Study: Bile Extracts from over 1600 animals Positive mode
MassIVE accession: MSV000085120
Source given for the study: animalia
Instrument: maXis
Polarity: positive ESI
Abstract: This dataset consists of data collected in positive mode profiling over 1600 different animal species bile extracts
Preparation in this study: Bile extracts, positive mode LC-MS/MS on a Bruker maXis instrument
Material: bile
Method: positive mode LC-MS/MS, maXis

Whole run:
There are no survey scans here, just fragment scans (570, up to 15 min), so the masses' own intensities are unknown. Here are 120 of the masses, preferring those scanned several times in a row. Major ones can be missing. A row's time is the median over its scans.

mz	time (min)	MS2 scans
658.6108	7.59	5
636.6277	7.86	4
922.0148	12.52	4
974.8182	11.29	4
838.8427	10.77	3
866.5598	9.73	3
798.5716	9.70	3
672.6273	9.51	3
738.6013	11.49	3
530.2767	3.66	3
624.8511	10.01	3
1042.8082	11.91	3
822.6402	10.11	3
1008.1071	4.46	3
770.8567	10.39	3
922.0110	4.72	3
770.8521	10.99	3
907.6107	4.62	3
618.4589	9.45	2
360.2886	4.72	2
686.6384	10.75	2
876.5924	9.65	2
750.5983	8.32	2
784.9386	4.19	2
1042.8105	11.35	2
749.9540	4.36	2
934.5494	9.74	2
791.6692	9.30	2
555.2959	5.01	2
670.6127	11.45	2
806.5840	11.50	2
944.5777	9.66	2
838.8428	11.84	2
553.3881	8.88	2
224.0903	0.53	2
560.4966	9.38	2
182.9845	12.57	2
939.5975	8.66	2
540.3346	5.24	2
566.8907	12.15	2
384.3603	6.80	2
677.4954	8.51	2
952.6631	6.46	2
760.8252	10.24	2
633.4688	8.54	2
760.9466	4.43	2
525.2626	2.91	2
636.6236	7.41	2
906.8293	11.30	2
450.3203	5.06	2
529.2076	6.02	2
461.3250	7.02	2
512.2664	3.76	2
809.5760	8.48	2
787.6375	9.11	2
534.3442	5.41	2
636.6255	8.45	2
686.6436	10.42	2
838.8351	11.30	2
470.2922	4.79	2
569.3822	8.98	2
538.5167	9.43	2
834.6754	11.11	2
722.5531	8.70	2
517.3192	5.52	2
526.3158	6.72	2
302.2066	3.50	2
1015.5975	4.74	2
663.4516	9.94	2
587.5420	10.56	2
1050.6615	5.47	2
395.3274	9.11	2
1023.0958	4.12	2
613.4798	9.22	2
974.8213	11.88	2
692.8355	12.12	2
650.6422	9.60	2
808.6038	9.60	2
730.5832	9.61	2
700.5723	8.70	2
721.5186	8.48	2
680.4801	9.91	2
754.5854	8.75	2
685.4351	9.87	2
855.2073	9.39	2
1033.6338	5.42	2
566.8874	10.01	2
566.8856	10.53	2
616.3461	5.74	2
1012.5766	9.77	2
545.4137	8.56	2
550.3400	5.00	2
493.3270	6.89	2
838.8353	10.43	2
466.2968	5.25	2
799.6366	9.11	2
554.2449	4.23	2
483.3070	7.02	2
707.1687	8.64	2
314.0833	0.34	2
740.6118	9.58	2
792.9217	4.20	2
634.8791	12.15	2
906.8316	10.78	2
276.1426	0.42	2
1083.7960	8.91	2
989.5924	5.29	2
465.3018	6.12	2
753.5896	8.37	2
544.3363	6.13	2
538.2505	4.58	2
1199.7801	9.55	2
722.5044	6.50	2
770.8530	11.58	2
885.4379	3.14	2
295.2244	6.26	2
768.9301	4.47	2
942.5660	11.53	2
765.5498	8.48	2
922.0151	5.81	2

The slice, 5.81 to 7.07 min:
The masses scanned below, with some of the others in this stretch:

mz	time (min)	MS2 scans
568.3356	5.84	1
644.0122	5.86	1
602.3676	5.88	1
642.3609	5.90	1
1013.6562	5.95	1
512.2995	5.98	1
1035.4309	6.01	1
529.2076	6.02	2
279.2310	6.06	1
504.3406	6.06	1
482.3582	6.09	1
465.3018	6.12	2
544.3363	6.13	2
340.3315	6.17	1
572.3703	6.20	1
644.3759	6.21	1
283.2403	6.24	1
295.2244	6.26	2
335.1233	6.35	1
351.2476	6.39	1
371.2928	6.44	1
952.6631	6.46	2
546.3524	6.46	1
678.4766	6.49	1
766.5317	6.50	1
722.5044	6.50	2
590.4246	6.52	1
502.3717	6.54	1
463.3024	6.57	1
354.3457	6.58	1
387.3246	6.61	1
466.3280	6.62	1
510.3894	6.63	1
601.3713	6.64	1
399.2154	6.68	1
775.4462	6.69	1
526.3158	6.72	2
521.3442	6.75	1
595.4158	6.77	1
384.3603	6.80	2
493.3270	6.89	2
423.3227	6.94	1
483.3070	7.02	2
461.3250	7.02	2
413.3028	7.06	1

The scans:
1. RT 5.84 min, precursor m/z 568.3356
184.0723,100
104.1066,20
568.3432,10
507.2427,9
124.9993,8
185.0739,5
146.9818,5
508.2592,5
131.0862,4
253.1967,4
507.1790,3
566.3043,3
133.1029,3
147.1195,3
Tentatively the lipid LPC 22:6 (C30H50NO7P, [M+H]+).
Fragment ions: 104.1066 C5H14NO+; 124.9993 C2H6O4P+; 184.0723 C5H15NO4P+; 568.3432 C30H51NO7P+ precursor

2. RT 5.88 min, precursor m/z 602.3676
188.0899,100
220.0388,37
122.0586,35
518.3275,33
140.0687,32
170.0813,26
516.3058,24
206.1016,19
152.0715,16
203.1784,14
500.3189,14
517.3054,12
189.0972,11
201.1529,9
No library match. Tentative formulas, best first: C34H52NO8+ 0.17.

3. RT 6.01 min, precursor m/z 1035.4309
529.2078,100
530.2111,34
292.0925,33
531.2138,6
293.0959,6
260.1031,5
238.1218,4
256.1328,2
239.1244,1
The ion is C64H60N4NaO8+. Some main peaks are unassigned, so the spectrum may be mixed.

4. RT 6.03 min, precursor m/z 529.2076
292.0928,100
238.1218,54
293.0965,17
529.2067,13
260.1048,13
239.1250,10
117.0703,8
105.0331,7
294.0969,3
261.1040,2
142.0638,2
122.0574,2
Level 3: C32H30N2O4 | [M+Na]+ | Asperphenamate or isomer | O=C(NC(COC(=O)C(Cc1ccccc1)NC(=O)c1ccccc1)Cc1ccccc1)c1ccccc1. Class: Carboxylic acids and derivatives.
Fragment ions: 105.0331 C7H5O+; 117.0703 C9H9+; 122.0574 C5H9NNaO+; 529.2067 C32H30N2NaO4+ precursor

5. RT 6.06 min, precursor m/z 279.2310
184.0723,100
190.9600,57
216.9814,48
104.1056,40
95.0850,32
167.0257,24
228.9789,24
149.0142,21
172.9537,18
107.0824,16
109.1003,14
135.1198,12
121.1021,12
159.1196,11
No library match. No confident formula. Low-mass fragments fit 121.1021 C9H13+.

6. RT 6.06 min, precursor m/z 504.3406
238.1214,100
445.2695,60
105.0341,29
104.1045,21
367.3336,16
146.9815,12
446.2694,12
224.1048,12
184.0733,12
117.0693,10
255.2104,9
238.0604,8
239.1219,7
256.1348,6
C24H52NNaO6P+; most likely C24H52NO6P as [M+Na]+. No structure assigned. Class: Glycerophospholipids. A better scan would help confirm this.
Fragment ions: 105.0341 C7H5O+; 117.0693 C9H9+; 146.9815 C2H5NaO4P+; 445.2695 C21H43NaO6P+

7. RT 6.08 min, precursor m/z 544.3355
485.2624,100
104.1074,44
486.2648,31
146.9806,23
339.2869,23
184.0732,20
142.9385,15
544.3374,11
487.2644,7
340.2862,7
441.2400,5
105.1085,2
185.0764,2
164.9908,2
C26H52NNaO7P+; most likely C26H52NO7P as [M+Na]+. No structure assigned. Class: Glycerophospholipids.
Fragment ions: 104.1074 C5H14NO+; 146.9806 C2H5NaO4P+; 340.2862 C20H38NO3+; 485.2624 C23H43NaO7P+; 544.3374 C26H52NNaO7P+ precursor

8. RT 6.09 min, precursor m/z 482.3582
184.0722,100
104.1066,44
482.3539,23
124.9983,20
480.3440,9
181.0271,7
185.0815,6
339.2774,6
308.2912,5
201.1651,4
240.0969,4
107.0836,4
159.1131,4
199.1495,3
Comes out with scan 6, and together they fit one molecule, C24H52NO6P, as [M+Na]+ there and [M+H]+ here. Probably LPC O-16:0, C24H52NO6P, as [M+H]+.
Fragment ions: 104.1066 C5H14NO+; 124.9983 C2H6O4P+; 184.0722 C5H15NO4P+; 201.1651 C15H21+; 240.0969 C8H19NO5P+; 482.3539 C24H53NO6P+ precursor

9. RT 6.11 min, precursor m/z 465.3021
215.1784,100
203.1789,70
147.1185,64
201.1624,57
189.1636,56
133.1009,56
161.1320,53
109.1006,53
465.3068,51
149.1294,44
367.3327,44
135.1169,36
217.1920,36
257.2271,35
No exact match. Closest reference: 26-Hydroxycholesterol, CC(CO)CCCC(C)C1CCC2C3CC=C4CC(O)CCC4(C)C3CCC12C ([M+H-H2O]+ 385.3465), shifted by +79.9568 (+O3S). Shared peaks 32, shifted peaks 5. That gives C27H45O4S+. Suggests sulfate added. The scaffold is a hypothesis.
Fragment ions: 109.1006 C8H13+; 133.1009 C10H13+; 135.1169 C10H15+; 147.1185 C8H19S+; 161.1320 C12H17+; 189.1636 C14H21+; 201.1624 C15H21+; 203.1789 C15H23+; 215.1784 C16H23+; 465.3068 C27H45O4S+ precursor

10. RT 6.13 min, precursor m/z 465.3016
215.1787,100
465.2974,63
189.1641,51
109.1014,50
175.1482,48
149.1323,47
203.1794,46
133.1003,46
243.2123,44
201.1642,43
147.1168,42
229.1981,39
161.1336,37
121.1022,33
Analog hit: 5beta-Cholestane-3alpha,7alpha,26-triol | CC(CO)CCCC(C)C1CCC2C3C(O)CC4CC(O)CCC4(C)C3CCC12C | [M+H-2H2O]+ | delta +79.9568 | +O3S. 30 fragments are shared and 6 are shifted. Ion formula C27H45O4S+. Most simply sulfate added, position undetermined. Treat the relationship as a lead only.
Fragment ions: 109.1014 C8H13+; 121.1022 C9H13+; 133.1003 C10H13+; 147.1168 C11H15+; 149.1323 C11H17+; 161.1336 C12H17+; 175.1482 C13H19+; 189.1641 C14H21+; 201.1642 C15H21+; 203.1794 C15H23+; 215.1787 C16H23+; 229.1981 C14H29S+; 465.2974 C27H45O4S+ precursor

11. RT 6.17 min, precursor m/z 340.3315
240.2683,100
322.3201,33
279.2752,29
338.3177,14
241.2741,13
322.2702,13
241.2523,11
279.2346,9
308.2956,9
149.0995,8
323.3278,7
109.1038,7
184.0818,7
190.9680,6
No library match. Tentative formulas, best first: C20H42N3O+ 0.76. Top candidate: [M+H]+ of C20H41N3O. Assuming C20H42N3O+: fragments: 322.3201 C20H40N3+, 241.2523 C16H33O+, 240.2683 C16H34N+. Neutral losses: H2O to 322.3201.

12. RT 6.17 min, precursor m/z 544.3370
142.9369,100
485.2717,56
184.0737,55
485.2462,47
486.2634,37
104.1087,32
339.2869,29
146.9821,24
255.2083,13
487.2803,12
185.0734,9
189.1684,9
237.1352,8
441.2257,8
Best ion formula, uncertain: C26H52NNaO7P+. Some main peaks are unassigned, so the spectrum may be mixed.

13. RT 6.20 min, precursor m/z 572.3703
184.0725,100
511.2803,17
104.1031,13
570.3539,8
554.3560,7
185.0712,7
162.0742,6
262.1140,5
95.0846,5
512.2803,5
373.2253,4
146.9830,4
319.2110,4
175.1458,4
Probably LPC 22:4, C30H54NO7P, as [M+H]+.
Fragment ions: 95.0846 C7H11+; 146.9830 C4H4O4P+; 162.0742 C6H12NO4+; 175.1458 C13H19+; 184.0725 C5H15NO4P+; 554.3560 C30H53NO6P+

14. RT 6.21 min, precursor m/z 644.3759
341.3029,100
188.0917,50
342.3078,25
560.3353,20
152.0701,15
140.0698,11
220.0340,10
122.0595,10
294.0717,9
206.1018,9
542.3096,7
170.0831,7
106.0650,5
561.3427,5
C29H59NO12P+; most likely C29H58NO12P as [M+H]+. No structure assigned. Class: Glycerophospholipids.
Structure candidates for C29H58NO12P [M+H]+, most likely first: CCCCCCCCCCCCCCCCCC(=O)OCC(O)COP(=O)(O)OCCNCC1(O)OCC(O)C(O)C1O 32%; CCCCCCCCCCCCCCCCCC(=O)OC(CO)COP(=O)(O)OCCNCC1(O)OCC(O)C(O)C1O 17%; not listed 51%
Fragment ions: 106.0650 C7H8N+; 122.0595 C7H8NO+; 140.0698 C7H10NO2+; 152.0701 C8H10NO2+; 188.0917 C8H14NO4+; 206.1018 C8H16NO5+; 294.0717 C10H17NO7P+; 341.3029 C21H41O3+; 561.3427 C25H54O11P+

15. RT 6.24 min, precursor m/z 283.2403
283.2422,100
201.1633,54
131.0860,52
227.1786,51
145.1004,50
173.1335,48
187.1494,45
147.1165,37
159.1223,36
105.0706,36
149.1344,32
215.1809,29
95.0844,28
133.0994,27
The ion is C21H31+.
Fragment ions: 95.0844 C7H11+; 105.0706 C8H9+; 131.0860 C10H11+; 133.0994 C10H13+; 145.1004 C11H13+; 147.1165 C11H15+; 173.1335 C13H17+; 187.1494 C14H19+; 201.1633 C15H21+; 215.1809 C16H23+; 227.1786 C17H23+; 283.2422 C21H31+ precursor

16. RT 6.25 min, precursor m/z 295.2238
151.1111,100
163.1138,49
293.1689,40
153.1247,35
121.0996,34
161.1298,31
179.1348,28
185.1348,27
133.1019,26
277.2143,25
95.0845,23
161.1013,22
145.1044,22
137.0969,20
Best ion formula, uncertain: C18H31O3+. Some main peaks are unassigned, so the spectrum may be mixed.

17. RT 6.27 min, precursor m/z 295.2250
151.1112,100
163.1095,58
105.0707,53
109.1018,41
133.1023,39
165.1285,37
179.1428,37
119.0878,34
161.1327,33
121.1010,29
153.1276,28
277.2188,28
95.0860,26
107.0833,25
The ion is C18H31O3+.
Fragment ions: 95.0860 C7H11+; 105.0707 C8H9+; 109.1018 C8H13+; 121.1010 C9H13+; 133.1023 C10H13+; 151.1112 C10H15O+; 153.1276 C10H17O+; 161.1327 C12H17+; 163.1095 C11H15O+; 165.1285 C11H17O+; 179.1428 C12H19O+; 277.2188 C18H29O2+

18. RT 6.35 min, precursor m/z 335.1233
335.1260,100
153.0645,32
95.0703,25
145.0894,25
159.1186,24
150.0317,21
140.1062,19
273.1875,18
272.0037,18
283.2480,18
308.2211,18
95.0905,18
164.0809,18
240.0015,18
The ion is C19H20NaO4+. This ion alone may not settle the call. Some main peaks are unassigned, so the spectrum may be mixed.

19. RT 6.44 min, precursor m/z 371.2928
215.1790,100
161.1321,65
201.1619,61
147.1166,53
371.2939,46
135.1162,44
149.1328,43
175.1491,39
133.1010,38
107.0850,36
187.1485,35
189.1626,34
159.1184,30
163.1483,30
Likely Methyl Deoxycholate, COC(=O)CCC(C)C1CCC2C3CCC4CC(O)CCC4(C)C3CC(O)C12C or a close isomer (C25H42O4, [M+H-2H2O]+). Class: Steroids and steroid derivatives.
Structure candidates, most likely first: Methyl Deoxycholate, COC(=O)CCC(C)C1CCC2C3CCC4CC(O)CCC4(C)C3CC(O)C12C as [M+H-2H2O]+ 22%; COC(=O)CCC(C)C1CCC2C3CCC4CC(O)CCC4(C)C3C(O)CC12C as [M+H-2H2O]+ 6%; COC(=O)CCC(C)C1CCC2C3C(O)CC4CC(O)CCC4(C)C3CCC12C as [M+H-2H2O]+ 6%; COC1CCC2(C)C(CCC3C2CC(O)C2(C)C(C(C)CCC(=O)O)CCC32)C1 as [M+H-2H2O]+ 4%; COC(=O)CCC(C)C1CCC2C3CCC4C=CCCC4(C)C3CC(O)C12C as [M+H-H2O]+ 4%; not listed 58%
Fragment ions: 107.0850 C8H11+; 133.1010 C10H13+; 135.1162 C10H15+; 147.1166 C11H15+; 149.1328 C11H17+; 161.1321 C12H17+; 163.1483 C12H19+; 175.1491 C13H19+; 187.1485 C14H19+; 189.1626 C14H21+; 201.1619 C15H21+; 215.1790 C16H23+; 371.2939 C25H39O2+ precursor

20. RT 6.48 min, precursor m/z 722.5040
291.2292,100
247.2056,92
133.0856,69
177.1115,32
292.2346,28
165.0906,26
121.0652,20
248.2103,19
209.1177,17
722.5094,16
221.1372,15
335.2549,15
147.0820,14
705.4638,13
Tentatively CCCCCCCCCc1ccc(OCCOCCOCCOCCOCCOCCOCCOCCOCCOCCOCCO)cc1 or a related isomer (C37H68O12, [M+NH4]+). Class: Phenol ethers.
Structure candidates for C37H68O12 [M+NH4]+, most likely first: CCCCCCCCCc1ccc(OCCOCCOCCOCCOCCOCCOCCOCCOCCOCCOCCO)cc1 39%; CCCCCCC(C)(C)c1ccc(OCCOCCOCCOCCOCCOCCOCCOCCOCCOCCOCCO)cc1 5%; CCC(C)CCC(CC)c1ccc(OCCOCCOCCOCCOCCOCCOCCOCCOCCOCCOCCO)cc1 5%; CCCCCC(C)(CC)c1ccc(OCCOCCOCCOCCOCCOCCOCCOCCOCCOCCOCCO)cc1 4%; not listed 47%
Fragment ions: 121.0652 C8H9O+; 133.0856 C6H13O3+; 165.0906 C10H13O2+; 177.1115 C8H17O4+; 209.1177 C12H17O3+; 221.1372 C10H21O5+; 247.2056 C17H27O+; 291.2292 C19H31O2+; 335.2549 C21H35O3+; 722.5094 C37H72NO12+ precursor

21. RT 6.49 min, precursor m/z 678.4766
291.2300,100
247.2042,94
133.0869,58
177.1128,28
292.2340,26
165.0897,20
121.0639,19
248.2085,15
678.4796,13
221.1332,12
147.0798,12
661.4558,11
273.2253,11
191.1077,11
Tentatively CCCCCCCCCc1ccc(OCCOCCOCCOCCOCCOCCOCCOCCOCCOCCO)cc1 or a related isomer (C35H64O11, [M+NH4]+).
Structure candidates for C35H64O11 [M+NH4]+, most likely first: CCCCCCCCCc1ccc(OCCOCCOCCOCCOCCOCCOCCOCCOCCOCCO)cc1 27%; CCCCCCC(C)(C)c1ccc(OCCOCCOCCOCCOCCOCCOCCOCCOCCOCCO)cc1 16%; CC(C)CC(C)CC(C)c1ccc(OCCOCCOCCOCCOCCOCCOCCOCCOCCOCCO)cc1 4%; not listed 53%
Fragment ions: 121.0639 C8H9O+; 133.0869 C6H13O3+; 147.0798 C10H11O+; 165.0897 C10H13O2+; 177.1128 C8H17O4+; 191.1077 C12H15O2+; 221.1332 C17H17+; 247.2042 C17H27O+; 291.2300 C19H31O2+; 661.4558 C35H65O11+; 678.4796 C35H68NO11+ precursor

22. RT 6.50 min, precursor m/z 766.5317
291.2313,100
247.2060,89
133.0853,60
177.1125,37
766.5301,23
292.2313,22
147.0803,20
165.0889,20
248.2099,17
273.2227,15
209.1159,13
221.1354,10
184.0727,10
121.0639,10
Tentatively CCCCCCCCCc1ccc(OCCOCCOCCOCCOCCOCCOCCOCCOCCOCCOCCOCCO)cc1 or a related isomer (C39H72O13, [M+NH4]+). Class: Phenol ethers.
Structure candidates for C39H72O13 [M+NH4]+, most likely first: CCCCCCCCCc1ccc(OCCOCCOCCOCCOCCOCCOCCOCCOCCOCCOCCOCCO)cc1 36%; CCC(C)CCC(CC)c1ccc(OCCOCCOCCOCCOCCOCCOCCOCCOCCOCCOCCOCCO)cc1 4%; CCCCCCC(C)(C)c1ccc(OCCOCCOCCOCCOCCOCCOCCOCCOCCOCCOCCOCCO)cc1 3%; not listed 57%
Fragment ions: 121.0639 C8H9O+; 133.0853 C6H13O3+; 147.0803 C10H11O+; 165.0889 C10H13O2+; 177.1125 C8H17O4+; 209.1159 C12H17O3+; 221.1354 C10H21O5+; 247.2060 C17H27O+; 273.2227 C19H29O+; 291.2313 C19H31O2+; 766.5301 C39H76NO13+ precursor

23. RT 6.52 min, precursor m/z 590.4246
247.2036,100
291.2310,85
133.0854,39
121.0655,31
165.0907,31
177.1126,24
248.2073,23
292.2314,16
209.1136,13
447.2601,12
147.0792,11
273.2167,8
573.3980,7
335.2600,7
Tentatively CCCCCCCCCc1ccc(OCCOCCOCCOCCOCCOCCOCCOCCO)cc1 or a related isomer (C31H56O9, [M+NH4]+). Class: Benzene and substituted derivatives.
Structure candidates for C31H56O9 [M+NH4]+, most likely first: CCCCCCC(C)(C)c1ccc(OCCOCCOCCOCCOCCOCCOCCOCCO)cc1 19%; CCCCCCCCCc1ccc(OCCOCCOCCOCCOCCOCCOCCOCCO)cc1 19%; not listed 62%
Fragment ions: 121.0655 C8H9O+; 147.0792 C10H11O+; 165.0907 C10H13O2+; 247.2036 C17H27O+; 291.2310 C19H31O2+; 447.2601 C22H39O9+; 573.3980 C31H57O9+

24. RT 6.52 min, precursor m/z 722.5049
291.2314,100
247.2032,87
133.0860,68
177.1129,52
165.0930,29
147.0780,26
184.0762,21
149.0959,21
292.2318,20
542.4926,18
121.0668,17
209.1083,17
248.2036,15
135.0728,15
The ion is C37H72NO12+.
Fragment ions: 133.0860 C6H13O3+; 149.0959 C10H13O+; 177.1129 C8H17O4+; 184.0762 C12H10NO+; 247.2032 C17H27O+; 291.2314 C19H31O2+; 542.4926 C36H64NO2+

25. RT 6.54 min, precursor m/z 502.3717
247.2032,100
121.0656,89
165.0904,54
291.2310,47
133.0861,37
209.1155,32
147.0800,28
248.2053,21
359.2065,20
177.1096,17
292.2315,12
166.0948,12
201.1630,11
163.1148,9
Tentatively CCCCCCCCCc1ccc(OCCOCCOCCOCCOCCOCCO)cc1 or a related isomer (C27H48O7, [M+NH4]+). Class: Benzene and substituted derivatives.
Structure candidates for C27H48O7 [M+NH4]+, most likely first: CCCCCCCCCc1ccc(OCCOCCOCCOCCOCCOCCO)cc1 37%; CCCCCCC(C)(C)c1ccc(OCCOCCOCCOCCOCCOCCO)cc1 29%; CCC(C)CCC(CC)c1ccc(OCCOCCOCCOCCOCCOCCO)cc1 4%; not listed 30%
Fragment ions: 121.0656 C8H9O+; 147.0800 C10H11O+; 165.0904 C10H13O2+; 201.1630 C15H21+; 209.1155 C12H17O3+; 247.2032 C17H27O+; 359.2065 C18H31O7+

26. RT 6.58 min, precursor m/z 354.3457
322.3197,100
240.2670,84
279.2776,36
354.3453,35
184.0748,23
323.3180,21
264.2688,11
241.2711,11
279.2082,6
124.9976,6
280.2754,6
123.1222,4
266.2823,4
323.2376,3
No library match. Tentative formulas, best first: C21H44N3O+ 0.35. Neutral losses: CH4O to 322.3197.

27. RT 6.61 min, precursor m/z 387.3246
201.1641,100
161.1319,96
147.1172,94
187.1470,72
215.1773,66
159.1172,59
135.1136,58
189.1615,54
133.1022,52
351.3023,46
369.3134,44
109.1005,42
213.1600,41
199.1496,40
C26H43O2+; most likely C26H46O4 as [M+H-2H2O]+. No structure assigned. Class: Steroids and steroid derivatives.
Structure candidates, most likely first: CC(O)C(O)CCC(C)C1CCC2C3C(O)CC4CC(O)CCC4(C)C3CCC12C as [M+H-2H2O]+ (in silico) 6%; CC(=O)C(C)CC(C)C1CCC2C3C(O)CC4CC(O)CCC4(C)C3CCC12C as [M+H-H2O]+ 4%; CC(CCC(O)CCO)C1CCC2C3C(O)CC4CC(O)CCC4(C)C3CCC12C as [M+H-2H2O]+ (in silico) 4%; not listed 86%
Fragment ions: 109.1005 C8H13+; 133.1022 C10H13+; 147.1172 C11H15+; 159.1172 C12H15+; 161.1319 C12H17+; 187.1470 C14H19+; 189.1615 C14H21+; 199.1496 C15H19+; 201.1641 C15H21+; 215.1773 C16H23+; 351.3023 C26H39+; 369.3134 C26H41O+

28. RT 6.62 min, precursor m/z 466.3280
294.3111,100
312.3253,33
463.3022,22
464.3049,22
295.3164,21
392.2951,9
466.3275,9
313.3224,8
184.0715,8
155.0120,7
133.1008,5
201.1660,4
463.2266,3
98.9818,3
The ion is C23H49NO6P+.

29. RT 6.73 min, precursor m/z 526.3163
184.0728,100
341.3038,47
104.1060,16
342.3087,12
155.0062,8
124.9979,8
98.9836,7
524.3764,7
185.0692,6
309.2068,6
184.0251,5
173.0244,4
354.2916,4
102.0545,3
Tentatively the lipid LPS 18:0 (C24H48NO9P, [M+H]+).
Fragment ions: 98.9836 H4O4P+; 104.1060 C5H14NO+; 124.9979 C2H6O4P+; 184.0251 C7H6NO5+; 184.0728 C5H15NO4P+; 341.3038 C21H41O3+

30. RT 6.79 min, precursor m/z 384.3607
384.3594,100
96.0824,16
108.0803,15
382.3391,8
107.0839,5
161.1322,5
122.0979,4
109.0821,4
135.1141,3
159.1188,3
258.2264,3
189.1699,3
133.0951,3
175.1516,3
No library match. No confident formula. Low-mass fragments fit 133.0951 C5H13N2O2+, 122.0979 C8H12N+, 96.0824 C6H10N+.

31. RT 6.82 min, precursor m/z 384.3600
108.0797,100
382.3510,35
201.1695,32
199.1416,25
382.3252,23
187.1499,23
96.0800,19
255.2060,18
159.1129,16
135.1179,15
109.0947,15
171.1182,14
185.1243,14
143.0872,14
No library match. No confident formula. Low-mass fragments fit 135.1179 C10H15+.

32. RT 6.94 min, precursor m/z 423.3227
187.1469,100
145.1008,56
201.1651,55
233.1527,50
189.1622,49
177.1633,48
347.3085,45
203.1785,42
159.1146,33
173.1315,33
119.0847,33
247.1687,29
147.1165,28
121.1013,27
The ion is C29H43O2+.
Fragment ions: 119.0847 C9H11+; 121.1013 C9H13+; 145.1008 C11H13+; 147.1165 C11H15+; 159.1146 C12H15+; 173.1315 C13H17+; 177.1633 C13H21+; 187.1469 C14H19+; 189.1622 C14H21+; 201.1651 C15H21+; 203.1785 C15H23+; 233.1527 C15H21O2+; 247.1687 C16H23O2+

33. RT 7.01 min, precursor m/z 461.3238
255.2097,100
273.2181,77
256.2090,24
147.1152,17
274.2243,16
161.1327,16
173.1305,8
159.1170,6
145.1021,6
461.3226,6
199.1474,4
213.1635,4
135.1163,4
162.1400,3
C28H45O5+; most likely C28H44O5 as [M+H]+. No structure assigned.
Structure candidates for C28H44O5 [M+H]+, most likely first: COC(=O)C1C(C)COC12OC1CC3C4CCC5CC(O)CCC5(C)C4CCC3(C)C1C2C 17%; not listed 83%
Fragment ions: 145.1021 C11H13+; 147.1152 C11H15+; 159.1170 C12H15+; 161.1327 C12H17+; 173.1305 C13H17+; 199.1474 C15H19+; 213.1635 C16H21+; 255.2097 C19H27+; 273.2181 C19H29O+; 461.3226 C28H45O5+ precursor

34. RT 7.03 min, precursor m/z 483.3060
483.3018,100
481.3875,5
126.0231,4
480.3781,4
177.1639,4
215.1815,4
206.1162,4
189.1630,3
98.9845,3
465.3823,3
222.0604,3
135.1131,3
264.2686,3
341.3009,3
Appears at about the same time as scan 33, and together they fit one molecule, C28H44O5, as [M+H]+ there and [M+Na]+ here. The ion is then C28H44NaO5+.

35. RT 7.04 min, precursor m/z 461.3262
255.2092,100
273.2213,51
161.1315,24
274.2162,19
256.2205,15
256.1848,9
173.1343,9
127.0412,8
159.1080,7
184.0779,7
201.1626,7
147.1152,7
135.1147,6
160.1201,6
Best ion formula, uncertain: C28H45O5+.
Fragment ions: 135.1147 C10H15+; 147.1152 C11H15+; 161.1315 C12H17+; 201.1626 C15H21+; 255.2092 C19H27+; 273.2213 C19H29O+

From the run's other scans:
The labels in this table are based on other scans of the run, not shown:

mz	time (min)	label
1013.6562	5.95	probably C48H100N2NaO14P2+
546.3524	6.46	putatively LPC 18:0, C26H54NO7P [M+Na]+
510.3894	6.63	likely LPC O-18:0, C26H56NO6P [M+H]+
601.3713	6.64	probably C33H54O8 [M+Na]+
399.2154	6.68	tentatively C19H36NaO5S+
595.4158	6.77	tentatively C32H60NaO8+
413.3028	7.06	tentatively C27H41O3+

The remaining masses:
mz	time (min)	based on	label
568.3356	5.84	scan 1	tentatively LPC 22:6, C30H50NO7P [M+H]+
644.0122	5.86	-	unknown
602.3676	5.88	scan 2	unknown
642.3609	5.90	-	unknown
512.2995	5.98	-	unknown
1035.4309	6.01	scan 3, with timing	probably [2M+Na]+ of the molecule that gives 529.2076 (tentatively Asperphenamate or an isomer)
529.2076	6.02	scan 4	tentatively Asperphenamate or an isomer, C32H30N2O4 [M+Na]+
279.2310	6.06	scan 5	unknown
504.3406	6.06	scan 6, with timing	probably [M+Na]+ of the molecule that gives 482.3582 (likely LPC O-16:0)
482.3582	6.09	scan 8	likely LPC O-16:0, C24H52NO6P [M+H]+
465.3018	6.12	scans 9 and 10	C27H45O4S+
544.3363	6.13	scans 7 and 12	probably C26H52NO7P [M+Na]+
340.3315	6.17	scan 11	unknown
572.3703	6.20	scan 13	likely LPC 22:4, C30H54NO7P [M+H]+
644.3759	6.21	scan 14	probably C29H58NO12P [M+H]+
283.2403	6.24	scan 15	C21H31+
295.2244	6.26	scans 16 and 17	tentatively C18H31O3+ (the spectrum may be mixed)
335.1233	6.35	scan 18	probably C19H20NaO4+ (the spectrum may be mixed)
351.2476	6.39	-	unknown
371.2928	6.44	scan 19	likely Methyl Deoxycholate or an isomer, C25H42O4 [M+H-2H2O]+
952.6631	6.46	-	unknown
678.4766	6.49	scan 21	tentatively CCCCCCCCCc1ccc(OCCOCCOCCOCCOCCOCCOCCOCCOCCOCCO)cc1 or an isomer, C35H64O11 [M+NH4]+, usually a lab contaminant
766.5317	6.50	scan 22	tentatively CCCCCCCCCc1ccc(OCCOCCOCCOCCOCCOCCOCCOCCOCCOCCOCCOCCO)cc1 or an isomer, C39H72O13 [M+NH4]+, usually a lab contaminant
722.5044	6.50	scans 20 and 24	tentatively CCCCCCCCCc1ccc(OCCOCCOCCOCCOCCOCCOCCOCCOCCOCCOCCO)cc1 or an isomer, C37H68O12 [M+NH4]+, usually a lab contaminant
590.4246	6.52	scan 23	tentatively CCCCCCCCCc1ccc(OCCOCCOCCOCCOCCOCCOCCOCCO)cc1 or an isomer, C31H56O9 [M+NH4]+, usually a lab contaminant
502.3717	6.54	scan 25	tentatively CCCCCCCCCc1ccc(OCCOCCOCCOCCOCCOCCO)cc1 or an isomer, C27H48O7 [M+NH4]+, usually a lab contaminant
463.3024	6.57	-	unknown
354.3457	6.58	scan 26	unknown
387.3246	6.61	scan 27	probably C26H46O4 [M+H-2H2O]+
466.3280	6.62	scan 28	probably C23H49NO6P+
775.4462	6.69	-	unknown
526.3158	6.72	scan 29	tentatively LPS 18:0, C24H48NO9P [M+H]+
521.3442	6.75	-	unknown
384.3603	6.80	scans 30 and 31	unknown
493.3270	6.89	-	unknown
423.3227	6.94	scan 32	C29H43O2+
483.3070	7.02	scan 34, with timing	probably [M+Na]+ of the molecule that gives 461.3250 (C28H44O5)
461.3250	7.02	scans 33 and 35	probably C28H44O5 [M+H]+

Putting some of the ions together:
- At 6.02 min, 2 masses probably come from one molecule, tentatively Asperphenamate or an isomer (C32H30N2O4): 529.2076 [M+Na]+ and 1035.4309 [2M+Na]+.
- At 6.09 min, 2 masses probably come from one molecule, likely LPC O-16:0 (C24H52NO6P): 482.3582 [M+H]+ and 504.3406 [M+Na]+.
- At 7.02 min, 2 masses probably come from one molecule, C28H44O5: 461.3250 [M+H]+ and 483.3070 [M+Na]+.